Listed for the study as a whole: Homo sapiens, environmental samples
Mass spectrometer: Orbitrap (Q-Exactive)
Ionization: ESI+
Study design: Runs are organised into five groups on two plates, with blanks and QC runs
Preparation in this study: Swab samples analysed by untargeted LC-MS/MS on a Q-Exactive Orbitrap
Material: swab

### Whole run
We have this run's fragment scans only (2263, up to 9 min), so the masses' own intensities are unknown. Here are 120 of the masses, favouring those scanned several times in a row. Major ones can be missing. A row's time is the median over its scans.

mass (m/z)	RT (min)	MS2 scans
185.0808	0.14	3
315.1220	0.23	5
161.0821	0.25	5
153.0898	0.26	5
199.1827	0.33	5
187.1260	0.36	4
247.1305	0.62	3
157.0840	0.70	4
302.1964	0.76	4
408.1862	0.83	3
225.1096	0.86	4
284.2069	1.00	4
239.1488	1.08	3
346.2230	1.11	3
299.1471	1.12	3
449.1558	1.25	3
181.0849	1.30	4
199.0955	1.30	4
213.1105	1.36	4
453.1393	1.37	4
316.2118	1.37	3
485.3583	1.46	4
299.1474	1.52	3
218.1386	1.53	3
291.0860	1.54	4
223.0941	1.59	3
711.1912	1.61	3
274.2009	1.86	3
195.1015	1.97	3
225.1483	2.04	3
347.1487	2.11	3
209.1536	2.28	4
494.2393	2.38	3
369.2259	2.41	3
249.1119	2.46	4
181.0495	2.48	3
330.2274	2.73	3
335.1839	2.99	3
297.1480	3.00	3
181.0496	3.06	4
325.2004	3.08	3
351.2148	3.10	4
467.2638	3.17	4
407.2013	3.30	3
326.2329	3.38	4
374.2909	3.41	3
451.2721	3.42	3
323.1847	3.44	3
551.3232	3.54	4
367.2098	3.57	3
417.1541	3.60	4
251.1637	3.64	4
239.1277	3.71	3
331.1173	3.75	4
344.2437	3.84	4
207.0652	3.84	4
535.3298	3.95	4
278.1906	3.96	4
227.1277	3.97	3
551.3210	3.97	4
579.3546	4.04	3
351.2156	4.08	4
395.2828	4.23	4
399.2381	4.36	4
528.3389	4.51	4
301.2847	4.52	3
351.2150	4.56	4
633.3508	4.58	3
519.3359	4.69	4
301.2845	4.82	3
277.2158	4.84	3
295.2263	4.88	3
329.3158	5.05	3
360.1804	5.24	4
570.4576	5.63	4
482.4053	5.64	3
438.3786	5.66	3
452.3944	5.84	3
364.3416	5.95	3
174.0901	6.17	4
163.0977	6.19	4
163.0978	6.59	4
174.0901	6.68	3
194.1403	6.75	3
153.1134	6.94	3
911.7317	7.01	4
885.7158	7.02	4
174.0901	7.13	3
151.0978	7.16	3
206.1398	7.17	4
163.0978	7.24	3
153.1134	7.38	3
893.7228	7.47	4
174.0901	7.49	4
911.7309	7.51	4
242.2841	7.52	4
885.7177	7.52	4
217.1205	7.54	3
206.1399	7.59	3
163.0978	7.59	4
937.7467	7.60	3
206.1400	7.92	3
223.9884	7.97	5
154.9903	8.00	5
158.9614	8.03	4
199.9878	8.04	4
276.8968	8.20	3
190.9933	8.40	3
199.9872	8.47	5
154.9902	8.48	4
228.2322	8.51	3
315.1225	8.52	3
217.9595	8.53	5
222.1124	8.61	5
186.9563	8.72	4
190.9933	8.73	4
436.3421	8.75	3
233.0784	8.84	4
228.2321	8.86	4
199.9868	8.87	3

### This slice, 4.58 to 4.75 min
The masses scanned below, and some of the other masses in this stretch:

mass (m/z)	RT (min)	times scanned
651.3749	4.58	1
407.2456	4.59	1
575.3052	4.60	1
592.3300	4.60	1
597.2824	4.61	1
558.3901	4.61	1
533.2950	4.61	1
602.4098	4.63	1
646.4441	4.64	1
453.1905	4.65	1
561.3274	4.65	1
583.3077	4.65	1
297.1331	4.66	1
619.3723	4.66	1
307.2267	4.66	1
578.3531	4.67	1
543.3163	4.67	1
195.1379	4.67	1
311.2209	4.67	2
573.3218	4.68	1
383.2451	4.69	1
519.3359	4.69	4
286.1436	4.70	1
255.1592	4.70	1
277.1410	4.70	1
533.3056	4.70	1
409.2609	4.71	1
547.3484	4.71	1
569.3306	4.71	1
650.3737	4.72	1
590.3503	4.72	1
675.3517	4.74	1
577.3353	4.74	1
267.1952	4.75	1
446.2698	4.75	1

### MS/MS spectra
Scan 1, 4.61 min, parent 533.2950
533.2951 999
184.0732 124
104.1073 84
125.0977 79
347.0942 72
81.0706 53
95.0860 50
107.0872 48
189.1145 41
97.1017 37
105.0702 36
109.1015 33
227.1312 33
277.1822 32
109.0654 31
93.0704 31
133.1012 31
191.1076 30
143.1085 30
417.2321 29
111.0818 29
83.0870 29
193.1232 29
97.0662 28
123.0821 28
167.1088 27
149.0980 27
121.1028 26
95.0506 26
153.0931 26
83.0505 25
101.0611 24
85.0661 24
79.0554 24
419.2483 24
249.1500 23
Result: Small ions: 133.1012 C10H13+, 109.1015 C8H13+, 109.0654 C7H9O+, 105.0702 C8H9+, 104.1073 C5H14NO+, 97.1017 C7H13+, 95.0860 C7H11+, 93.0704 C7H9+, 81.0706 C6H9+.

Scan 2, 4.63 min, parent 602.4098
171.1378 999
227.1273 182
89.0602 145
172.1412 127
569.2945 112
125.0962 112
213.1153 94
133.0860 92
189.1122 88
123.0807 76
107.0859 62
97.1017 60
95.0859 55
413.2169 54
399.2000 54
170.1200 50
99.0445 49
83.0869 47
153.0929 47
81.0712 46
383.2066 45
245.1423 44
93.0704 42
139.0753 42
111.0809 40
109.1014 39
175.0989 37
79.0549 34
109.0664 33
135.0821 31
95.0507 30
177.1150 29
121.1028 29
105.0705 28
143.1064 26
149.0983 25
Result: [M+NH4]+ of C28H56O12; best candidate, uncertain: CCCCCCCC(=O)OCCOCCOCCOCCOCCOCCOCCOCCOCCOCCO. This scan alone may not settle the call. (p = 0.52).
Annotated peaks:
- m/z 89.0602 C4H9O2+
- m/z 93.0704 C7H9+
- m/z 95.0859 C7H11+
- m/z 97.1017 C7H13+
- m/z 99.0445 C5H7O2+
- m/z 107.0859 C8H11+
- m/z 133.0860 C6H13O3+
- m/z 139.0753 C8H11O2+
- m/z 171.1378 C10H19O2+
- m/z 189.1122 C9H17O4+
- m/z 227.1273 C12H19O4+
Ranked candidates for C28H56O12 [M+NH4]+:
- 0.52 CCCCCCCC(=O)OCCOCCOCCOCCOCCOCCOCCOCCOCCOCCO
- 0.15 CCCCC(CC)C(=O)OCCOCCOCCOCCOCCOCCOCCOCCOCCOCCO
- 0.33 other

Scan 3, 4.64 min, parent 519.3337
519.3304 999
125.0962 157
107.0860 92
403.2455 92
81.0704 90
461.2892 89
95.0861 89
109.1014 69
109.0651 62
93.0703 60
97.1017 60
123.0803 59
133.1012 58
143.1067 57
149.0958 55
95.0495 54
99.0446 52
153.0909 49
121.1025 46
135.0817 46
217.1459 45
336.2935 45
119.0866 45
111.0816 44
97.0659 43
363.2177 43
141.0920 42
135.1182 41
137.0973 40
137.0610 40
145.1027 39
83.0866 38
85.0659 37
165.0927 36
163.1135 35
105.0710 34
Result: Tentative composition C30H47O7+. This scan alone may not settle the call. (p = 0.70).
Annotated peaks:
- m/z 81.0704 C6H9+
- m/z 93.0703 C7H9+
- m/z 95.0495 C6H7O+
- m/z 95.0861 C7H11+
- m/z 97.1017 C7H13+
- m/z 99.0446 C5H7O2+
- m/z 107.0860 C8H11+
- m/z 109.0651 C7H9O+
- m/z 109.1014 C8H13+
- m/z 119.0866 C9H11+
- m/z 133.1012 C10H13+
- m/z 141.0920 C8H13O2+
- m/z 143.1067 C8H15O2+
- m/z 149.0958 C10H13O+
- m/z 153.0909 C9H13O2+
- m/z 363.2177 C21H31O5+
- m/z 461.2892 C27H41O6+ loss of C3H6O
- m/z 519.3304 C30H47O7+ precursor

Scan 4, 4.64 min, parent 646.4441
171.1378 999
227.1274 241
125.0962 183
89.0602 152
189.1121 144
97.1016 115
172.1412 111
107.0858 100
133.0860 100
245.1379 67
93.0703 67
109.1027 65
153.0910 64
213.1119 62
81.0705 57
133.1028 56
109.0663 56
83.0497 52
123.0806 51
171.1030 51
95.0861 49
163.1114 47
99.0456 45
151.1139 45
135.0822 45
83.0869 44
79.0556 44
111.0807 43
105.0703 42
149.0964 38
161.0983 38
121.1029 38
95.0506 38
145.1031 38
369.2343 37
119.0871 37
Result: Small ions: 133.0860 C6H13O3+, 107.0858 C8H11+, 97.1016 C7H13+, 93.0703 C7H9+, 89.0602 C4H9O2+, 83.0497 C5H7O+, 81.0705 C6H9+.

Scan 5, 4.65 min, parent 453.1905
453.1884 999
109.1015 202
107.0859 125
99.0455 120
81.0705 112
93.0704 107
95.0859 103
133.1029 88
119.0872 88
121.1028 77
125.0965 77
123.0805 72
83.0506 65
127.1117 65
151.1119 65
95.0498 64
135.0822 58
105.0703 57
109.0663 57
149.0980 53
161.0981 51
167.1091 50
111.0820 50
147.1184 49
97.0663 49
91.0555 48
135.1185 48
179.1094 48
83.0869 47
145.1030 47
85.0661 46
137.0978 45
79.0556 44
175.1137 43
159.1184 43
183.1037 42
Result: Small ions: 151.1119 C10H15O+, 127.1117 C8H15O+, 109.1015 C8H13+, 107.0859 C8H11+, 105.0703 C8H9+, 95.0859 C7H11+, 95.0498 C6H7O+, 93.0704 C7H9+, 81.0705 C6H9+.

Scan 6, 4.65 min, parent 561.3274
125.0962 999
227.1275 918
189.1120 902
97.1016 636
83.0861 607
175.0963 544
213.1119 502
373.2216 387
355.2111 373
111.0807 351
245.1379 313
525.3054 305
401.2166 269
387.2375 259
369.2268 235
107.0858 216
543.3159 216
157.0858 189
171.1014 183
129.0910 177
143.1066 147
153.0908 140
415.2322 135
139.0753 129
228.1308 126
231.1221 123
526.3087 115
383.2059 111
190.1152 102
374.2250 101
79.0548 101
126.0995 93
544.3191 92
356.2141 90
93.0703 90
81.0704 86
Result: Tentative composition C28H49O11+.
Annotated peaks:
- m/z 79.0548 C6H7+
- m/z 81.0704 C6H9+
- m/z 83.0861 C6H11+
- m/z 93.0703 C7H9+
- m/z 97.1016 C7H13+
- m/z 107.0858 C8H11+
- m/z 111.0807 C7H11O+
- m/z 129.0910 C7H13O2+
- m/z 139.0753 C8H11O2+
- m/z 143.1066 C8H15O2+
- m/z 153.0908 C9H13O2+
- m/z 157.0858 C8H13O3+
- m/z 171.1014 C9H15O3+
- m/z 175.0963 C8H15O4+
- m/z 189.1120 C9H17O4+
- m/z 213.1119 C11H17O4+
- m/z 227.1275 C12H19O4+
- m/z 231.1221 C11H19O5+
- m/z 245.1379 C12H21O5+
- m/z 355.2111 C19H31O6+
- m/z 369.2268 C20H33O6+
- m/z 373.2216 C19H33O7+
- m/z 383.2059 C20H31O7+
- m/z 387.2375 C20H35O7+
- m/z 401.2166 C20H33O8+
- m/z 415.2322 C21H35O8+
- m/z 525.3054 C28H45O9+ loss of 2 H2O
- m/z 543.3159 C28H47O10+ loss of H2O

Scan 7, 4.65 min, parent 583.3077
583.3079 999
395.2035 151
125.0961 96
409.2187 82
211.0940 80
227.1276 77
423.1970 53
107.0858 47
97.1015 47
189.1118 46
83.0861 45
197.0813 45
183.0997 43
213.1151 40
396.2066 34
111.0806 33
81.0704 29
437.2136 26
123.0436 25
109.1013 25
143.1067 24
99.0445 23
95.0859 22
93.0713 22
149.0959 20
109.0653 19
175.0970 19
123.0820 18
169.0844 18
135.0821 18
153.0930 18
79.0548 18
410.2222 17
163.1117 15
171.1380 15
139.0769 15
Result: Tentative composition C28H48NaO11+. (p = 0.57).
Annotated peaks:
- m/z 79.0548 C6H7+
- m/z 81.0704 C6H9+
- m/z 83.0861 C6H11+
- m/z 95.0859 C7H11+
- m/z 97.1015 C7H13+
- m/z 99.0445 C5H7O2+
- m/z 107.0858 C8H11+
- m/z 109.0653 C7H9O+
- m/z 109.1013 C8H13+
- m/z 111.0806 C7H11O+
- m/z 123.0436 C7H7O2+
- m/z 143.1067 C8H15O2+
- m/z 149.0959 C10H13O+
- m/z 163.1117 C11H15O+
- m/z 169.0844 C7H14NaO3+
- m/z 171.1380 C10H19O2+
- m/z 175.0970 C8H15O4+
- m/z 183.0997 C8H16NaO3+
- m/z 189.1118 C9H17O4+
- m/z 197.0813 C10H13O4+
- m/z 211.0940 C9H16NaO4+
- m/z 227.1276 C12H19O4+
- m/z 395.2035 C19H32NaO7+
- m/z 409.2187 C20H34NaO7+
- m/z 437.2136 C21H34NaO8+
- m/z 583.3079 C28H48NaO11+ precursor

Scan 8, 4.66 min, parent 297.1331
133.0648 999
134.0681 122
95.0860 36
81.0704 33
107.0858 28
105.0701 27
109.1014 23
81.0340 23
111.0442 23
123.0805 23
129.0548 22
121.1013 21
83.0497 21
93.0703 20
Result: C15H21O6+; most likely C15H20O6 as [M+H]+. No structure assigned. (p = 0.75).
Annotated peaks:
- m/z 133.0648 C9H9O+

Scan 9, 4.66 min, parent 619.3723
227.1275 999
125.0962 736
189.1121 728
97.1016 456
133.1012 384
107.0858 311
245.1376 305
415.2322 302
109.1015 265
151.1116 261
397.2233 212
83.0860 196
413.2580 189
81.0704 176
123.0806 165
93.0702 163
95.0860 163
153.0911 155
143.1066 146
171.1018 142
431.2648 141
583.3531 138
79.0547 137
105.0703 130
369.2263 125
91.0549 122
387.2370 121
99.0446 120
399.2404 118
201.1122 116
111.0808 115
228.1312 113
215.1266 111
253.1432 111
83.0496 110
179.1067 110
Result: Losses from the precursor: 2 H2O to 583.3531. Small ions: 171.1018 C9H15O3+, 143.1066 C8H15O2+, 133.1012 C10H13+, 111.0808 C7H11O+, 109.1015 C8H13+, 107.0858 C8H11+, 105.0703 C8H9+, 99.0446 C5H7O2+, 97.1016 C7H13+, 95.0860 C7H11+, 93.0702 C7H9+, 91.0549 C7H7+, 83.0860 C6H11+, 83.0496 C5H7O+, 81.0704 C6H9+, 79.0547 C6H7+.

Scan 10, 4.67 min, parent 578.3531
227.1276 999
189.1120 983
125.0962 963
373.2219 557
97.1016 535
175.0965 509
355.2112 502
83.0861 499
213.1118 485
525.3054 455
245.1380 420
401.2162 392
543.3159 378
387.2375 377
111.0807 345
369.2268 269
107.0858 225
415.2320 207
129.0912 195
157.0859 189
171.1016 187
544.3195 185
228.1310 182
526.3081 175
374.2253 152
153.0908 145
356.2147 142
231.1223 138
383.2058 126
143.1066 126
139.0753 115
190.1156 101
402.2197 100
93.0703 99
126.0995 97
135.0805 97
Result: Tentative composition C28H52NO11+.
Annotated peaks:
- m/z 83.0861 C6H11+
- m/z 93.0703 C7H9+
- m/z 97.1016 C7H13+
- m/z 107.0858 C8H11+
- m/z 111.0807 C7H11O+
- m/z 129.0912 C7H13O2+
- m/z 139.0753 C8H11O2+
- m/z 143.1066 C8H15O2+
- m/z 153.0908 C9H13O2+
- m/z 157.0859 C8H13O3+
- m/z 171.1016 C9H15O3+
- m/z 175.0965 C8H15O4+
- m/z 189.1120 C9H17O4+
- m/z 213.1118 C11H17O4+
- m/z 227.1276 C12H19O4+
- m/z 231.1223 C11H19O5+
- m/z 245.1380 C12H21O5+
- m/z 355.2112 C19H31O6+
- m/z 369.2268 C20H33O6+
- m/z 373.2219 C19H33O7+
- m/z 387.2375 C20H35O7+
- m/z 401.2162 C20H33O8+
- m/z 415.2320 C21H35O8+
- m/z 525.3054 C28H45O9+ loss of 2 H2O + NH3
- m/z 543.3159 C28H47O10+ loss of H2O + NH3

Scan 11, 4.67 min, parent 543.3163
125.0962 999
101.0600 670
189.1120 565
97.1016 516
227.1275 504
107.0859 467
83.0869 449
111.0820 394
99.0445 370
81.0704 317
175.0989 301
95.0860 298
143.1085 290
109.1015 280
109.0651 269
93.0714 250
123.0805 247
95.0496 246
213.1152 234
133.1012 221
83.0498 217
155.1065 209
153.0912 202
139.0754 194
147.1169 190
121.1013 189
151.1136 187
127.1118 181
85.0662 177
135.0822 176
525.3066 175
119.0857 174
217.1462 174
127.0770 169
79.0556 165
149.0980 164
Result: Tentative composition C28H47O10+. (p = 0.88).
Annotated peaks:
- m/z 81.0704 C6H9+
- m/z 83.0498 C5H7O+
- m/z 95.0496 C6H7O+
- m/z 95.0860 C7H11+
- m/z 97.1016 C7H13+
- m/z 99.0445 C5H7O2+
- m/z 101.0600 C5H9O2+
- m/z 107.0859 C8H11+
- m/z 109.0651 C7H9O+
- m/z 109.1015 C8H13+
- m/z 119.0857 C9H11+
- m/z 121.1013 C9H13+
- m/z 127.1118 C8H15O+
- m/z 133.1012 C10H13+
- m/z 139.0754 C8H11O2+
- m/z 147.1169 C11H15+
- m/z 153.0912 C9H13O2+
- m/z 155.1065 C9H15O2+
- m/z 189.1120 C9H17O4+
- m/z 227.1275 C12H19O4+
- m/z 525.3066 C28H45O9+ loss of H2O

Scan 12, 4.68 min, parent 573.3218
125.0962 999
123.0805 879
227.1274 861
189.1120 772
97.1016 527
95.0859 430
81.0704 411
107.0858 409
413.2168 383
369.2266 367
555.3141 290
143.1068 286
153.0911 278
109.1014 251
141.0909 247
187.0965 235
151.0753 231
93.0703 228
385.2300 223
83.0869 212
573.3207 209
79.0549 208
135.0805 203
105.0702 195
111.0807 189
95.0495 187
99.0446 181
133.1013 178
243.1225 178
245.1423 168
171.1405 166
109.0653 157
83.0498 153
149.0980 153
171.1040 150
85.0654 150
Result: Small ions: 143.1068 C8H15O2+, 133.1013 C10H13+, 111.0807 C7H11O+, 109.1014 C8H13+, 109.0653 C7H9O+, 107.0858 C8H11+, 105.0702 C8H9+, 99.0446 C5H7O2+, 97.1016 C7H13+, 95.0859 C7H11+, 95.0495 C6H7O+, 93.0703 C7H9+, 85.0654 C5H9O+, 83.0498 C5H7O+, 81.0704 C6H9+, 79.0549 C6H7+. Ranked ion formulas (unconfirmed): C24H49N2O13+, score 0.45.

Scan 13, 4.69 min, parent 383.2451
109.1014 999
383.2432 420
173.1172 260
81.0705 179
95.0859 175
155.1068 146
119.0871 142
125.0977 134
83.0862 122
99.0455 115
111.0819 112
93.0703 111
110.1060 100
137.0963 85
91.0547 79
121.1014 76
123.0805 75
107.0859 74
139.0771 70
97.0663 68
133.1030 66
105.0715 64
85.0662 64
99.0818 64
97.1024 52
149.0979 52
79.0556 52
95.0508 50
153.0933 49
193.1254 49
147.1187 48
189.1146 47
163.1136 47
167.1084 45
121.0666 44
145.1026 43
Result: Tentative composition C21H35O6+. (p = 0.73).
Annotated peaks:
- m/z 81.0705 C6H9+
- m/z 83.0862 C6H11+
- m/z 91.0547 C7H7+
- m/z 93.0703 C7H9+
- m/z 95.0859 C7H11+
- m/z 107.0859 C8H11+
- m/z 109.1014 C8H13+
- m/z 121.1014 C9H13+
- m/z 137.0963 C9H13O+
- m/z 155.1068 C9H15O2+
- m/z 173.1172 C9H17O3+
- m/z 383.2432 C21H35O6+ precursor

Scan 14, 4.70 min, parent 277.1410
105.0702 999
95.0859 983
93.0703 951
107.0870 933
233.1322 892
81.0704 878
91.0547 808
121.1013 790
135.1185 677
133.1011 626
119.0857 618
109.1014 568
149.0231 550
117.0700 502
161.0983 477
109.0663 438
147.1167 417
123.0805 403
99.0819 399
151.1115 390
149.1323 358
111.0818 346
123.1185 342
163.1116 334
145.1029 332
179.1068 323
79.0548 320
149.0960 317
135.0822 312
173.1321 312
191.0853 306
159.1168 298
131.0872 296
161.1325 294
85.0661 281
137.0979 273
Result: Small ions: 161.1325 C12H17+, 149.1323 C11H17+, 149.0960 C10H13O+, 147.1167 C11H15+, 133.1011 C10H13+, 121.1013 C9H13+, 119.0857 C9H11+, 109.1014 C8H13+, 105.0702 C8H9+, 95.0859 C7H11+, 93.0703 C7H9+, 91.0547 C7H7+, 81.0704 C6H9+, 79.0548 C6H7+. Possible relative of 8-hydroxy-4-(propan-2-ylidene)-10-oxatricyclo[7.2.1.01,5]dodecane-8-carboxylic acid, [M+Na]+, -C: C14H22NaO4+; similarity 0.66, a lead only.

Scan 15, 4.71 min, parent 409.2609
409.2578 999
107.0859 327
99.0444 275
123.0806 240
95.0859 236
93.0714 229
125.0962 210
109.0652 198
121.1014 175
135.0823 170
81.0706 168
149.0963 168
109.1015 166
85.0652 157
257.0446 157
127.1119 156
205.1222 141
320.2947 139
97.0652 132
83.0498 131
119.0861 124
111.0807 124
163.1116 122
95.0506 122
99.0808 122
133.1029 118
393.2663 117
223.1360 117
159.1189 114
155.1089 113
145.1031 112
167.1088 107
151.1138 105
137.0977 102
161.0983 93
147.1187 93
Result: Small ions: 149.0963 C10H13O+, 127.1119 C8H15O+, 121.1014 C9H13+, 119.0861 C9H11+, 111.0807 C7H11O+, 109.1015 C8H13+, 109.0652 C7H9O+, 107.0859 C8H11+, 99.0808 C6H11O+, 99.0444 C5H7O2+, 97.0652 C6H9O+, 95.0859 C7H11+, 85.0652 C5H9O+, 83.0498 C5H7O+, 81.0706 C6H9+.

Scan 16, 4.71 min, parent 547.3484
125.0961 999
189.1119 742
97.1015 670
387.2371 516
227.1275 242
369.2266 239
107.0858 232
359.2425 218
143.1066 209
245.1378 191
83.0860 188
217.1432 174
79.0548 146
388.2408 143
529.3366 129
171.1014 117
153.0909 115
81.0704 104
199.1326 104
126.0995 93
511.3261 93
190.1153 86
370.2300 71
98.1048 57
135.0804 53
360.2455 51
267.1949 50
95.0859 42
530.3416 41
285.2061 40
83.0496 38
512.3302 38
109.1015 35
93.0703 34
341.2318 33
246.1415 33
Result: C28H51O10+; most likely C28H50O10 as [M+H]+. No structure assigned. (p = 0.85).
Annotated peaks:
- m/z 79.0548 C6H7+
- m/z 81.0704 C6H9+
- m/z 83.0860 C6H11+
- m/z 95.0859 C7H11+
- m/z 97.1015 C7H13+
- m/z 107.0858 C8H11+
- m/z 143.1066 C8H15O2+
- m/z 153.0909 C9H13O2+
- m/z 171.1014 C9H15O3+
- m/z 189.1119 C9H17O4+
- m/z 199.1326 C11H19O3+
- m/z 217.1432 C11H21O4+
- m/z 227.1275 C12H19O4+
- m/z 245.1378 C12H21O5+
- m/z 267.1949 C16H27O3+
- m/z 359.2425 C19H35O6+
- m/z 369.2266 C20H33O6+
- m/z 387.2371 C20H35O7+
- m/z 511.3261 C28H47O8+ loss of 2 H2O
- m/z 529.3366 C28H49O9+ loss of H2O

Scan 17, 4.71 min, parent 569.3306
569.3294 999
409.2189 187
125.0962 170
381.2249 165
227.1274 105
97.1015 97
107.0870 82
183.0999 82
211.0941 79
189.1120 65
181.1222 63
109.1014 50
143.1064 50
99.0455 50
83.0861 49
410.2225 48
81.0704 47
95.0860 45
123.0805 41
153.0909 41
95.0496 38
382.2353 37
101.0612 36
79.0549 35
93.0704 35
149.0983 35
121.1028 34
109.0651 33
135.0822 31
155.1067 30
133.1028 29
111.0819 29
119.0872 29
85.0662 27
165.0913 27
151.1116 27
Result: Elutes with scan 16, and the two masses fit one molecule, C28H50O10, as [M+H]+ there and [M+Na]+ here. That would make the ion C28H50NaO10+.
Annotated peaks:
- m/z 79.0549 C6H7+
- m/z 81.0704 C6H9+
- m/z 83.0861 C6H11+
- m/z 93.0704 C7H9+
- m/z 95.0496 C6H7O+
- m/z 95.0860 C7H11+
- m/z 97.1015 C7H13+
- m/z 109.0651 C7H9O+
- m/z 109.1014 C8H13+
- m/z 143.1064 C8H15O2+
- m/z 151.1116 C10H15O+
- m/z 153.0909 C9H13O2+
- m/z 155.1067 C9H15O2+
- m/z 165.0913 C10H13O2+
- m/z 181.1222 C11H17O2+
- m/z 183.0999 C8H16NaO3+
- m/z 189.1120 C9H17O4+
- m/z 211.0941 C9H16NaO4+
- m/z 227.1274 C12H19O4+
- m/z 381.2249 C19H34NaO6+
- m/z 382.2353 C21H34O6+•
- m/z 409.2189 C20H34NaO7+
- m/z 569.3294 C28H50NaO10+ precursor

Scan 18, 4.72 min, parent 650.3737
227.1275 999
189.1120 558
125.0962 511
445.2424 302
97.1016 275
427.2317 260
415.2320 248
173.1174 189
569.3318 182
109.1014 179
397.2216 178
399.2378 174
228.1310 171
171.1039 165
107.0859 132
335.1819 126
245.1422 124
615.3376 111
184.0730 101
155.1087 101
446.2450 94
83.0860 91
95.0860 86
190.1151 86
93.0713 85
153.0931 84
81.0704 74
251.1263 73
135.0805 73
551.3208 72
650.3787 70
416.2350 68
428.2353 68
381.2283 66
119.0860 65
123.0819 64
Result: Tentative composition C31H56NO13+.
Annotated peaks:
- m/z 81.0704 C6H9+
- m/z 83.0860 C6H11+
- m/z 95.0860 C7H11+
- m/z 97.1016 C7H13+
- m/z 107.0859 C8H11+
- m/z 109.1014 C8H13+
- m/z 119.0860 C9H11+
- m/z 171.1039 C12H13N+•
- m/z 173.1174 C9H17O3+
- m/z 189.1120 C9H17O4+
- m/z 227.1275 C12H19O4+
- m/z 245.1422 C15H19NO2+•
- m/z 381.2283 C21H33O6+
- m/z 397.2216 C21H33O7+
- m/z 399.2378 C21H35O7+
- m/z 415.2320 C21H35O8+
- m/z 427.2317 C22H35O8+
- m/z 445.2424 C22H37O9+
- m/z 551.3208 C30H47O9+
- m/z 569.3318 C30H49O10+
- m/z 615.3376 C31H51O12+ loss of H2O + NH3
- m/z 650.3787 C31H56NO13+ precursor

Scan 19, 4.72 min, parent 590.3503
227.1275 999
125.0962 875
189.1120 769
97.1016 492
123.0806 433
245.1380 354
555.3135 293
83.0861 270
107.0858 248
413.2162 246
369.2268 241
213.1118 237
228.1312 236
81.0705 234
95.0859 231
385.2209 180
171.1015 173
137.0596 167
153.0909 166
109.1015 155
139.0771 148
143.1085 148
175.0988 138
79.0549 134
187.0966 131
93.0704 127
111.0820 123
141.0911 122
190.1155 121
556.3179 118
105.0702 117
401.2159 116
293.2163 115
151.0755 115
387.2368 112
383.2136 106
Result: Tentative composition C29H52NO11+. (p = 0.67).
Annotated peaks:
- m/z 79.0549 C6H7+
- m/z 81.0705 C6H9+
- m/z 83.0861 C6H11+
- m/z 93.0704 C7H9+
- m/z 95.0859 C7H11+
- m/z 97.1016 C7H13+
- m/z 105.0702 C8H9+
- m/z 107.0858 C8H11+
- m/z 109.1015 C8H13+
- m/z 137.0596 C8H9O2+
- m/z 141.0911 C8H13O2+
- m/z 151.0755 C9H11O2+
- m/z 153.0909 C9H13O2+
- m/z 171.1015 C9H15O3+
- m/z 175.0988 C11H13NO+•
- m/z 187.0966 C9H15O4+
- m/z 189.1120 C9H17O4+
- m/z 213.1118 C11H17O4+
- m/z 227.1275 C12H19O4+
- m/z 245.1380 C12H21O5+
- m/z 369.2268 C20H33O6+
- m/z 385.2209 C20H33O7+
- m/z 387.2368 C20H35O7+
- m/z 401.2159 C20H33O8+
- m/z 413.2162 C21H33O8+

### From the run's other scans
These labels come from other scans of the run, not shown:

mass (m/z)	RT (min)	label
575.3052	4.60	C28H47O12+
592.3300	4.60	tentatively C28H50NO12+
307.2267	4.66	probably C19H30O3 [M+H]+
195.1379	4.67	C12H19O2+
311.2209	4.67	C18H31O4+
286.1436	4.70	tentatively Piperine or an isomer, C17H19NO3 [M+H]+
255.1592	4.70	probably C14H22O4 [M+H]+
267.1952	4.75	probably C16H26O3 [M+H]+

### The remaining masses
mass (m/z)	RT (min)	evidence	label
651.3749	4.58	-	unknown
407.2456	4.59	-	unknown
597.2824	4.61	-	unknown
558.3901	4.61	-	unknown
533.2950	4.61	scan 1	unknown
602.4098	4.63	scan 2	tentatively CCCCCCCC(=O)OCCOCCOCCOCCOCCOCCOCCOCCOCCOCCO, C28H56O12 [M+NH4]+, usually a lab contaminant
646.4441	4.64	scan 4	unknown
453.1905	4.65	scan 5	unknown
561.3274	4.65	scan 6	tentatively C28H49O11+
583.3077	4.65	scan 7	tentatively C28H48NaO11+
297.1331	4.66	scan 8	probably C15H20O6 [M+H]+
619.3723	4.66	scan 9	unknown
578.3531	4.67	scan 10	tentatively C28H52NO11+
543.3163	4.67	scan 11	tentatively C28H47O10+
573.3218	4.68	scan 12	unknown
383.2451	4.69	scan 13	tentatively C21H35O6+
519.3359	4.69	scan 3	tentatively C30H47O7+
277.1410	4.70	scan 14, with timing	probably [M+Na]+ of the molecule that gives 255.1592 (C14H22O4)
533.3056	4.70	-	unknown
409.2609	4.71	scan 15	unknown
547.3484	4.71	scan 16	probably C28H50O10 [M+H]+
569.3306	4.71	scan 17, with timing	probably [M+Na]+ of the molecule that gives 547.3484 (C28H50O10)
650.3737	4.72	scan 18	tentatively C31H56NO13+
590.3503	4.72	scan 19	tentatively C29H52NO11+
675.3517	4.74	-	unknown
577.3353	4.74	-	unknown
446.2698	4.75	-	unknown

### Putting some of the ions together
- At 4.70 min, 2 masses probably come from one molecule, C14H22O4: 255.1592 [M+H]+ and 277.1410 [M+Na]+.
- At 4.71 min, 2 masses probably come from one molecule, C28H50O10: 547.3484 [M+H]+ and 569.3306 [M+Na]+.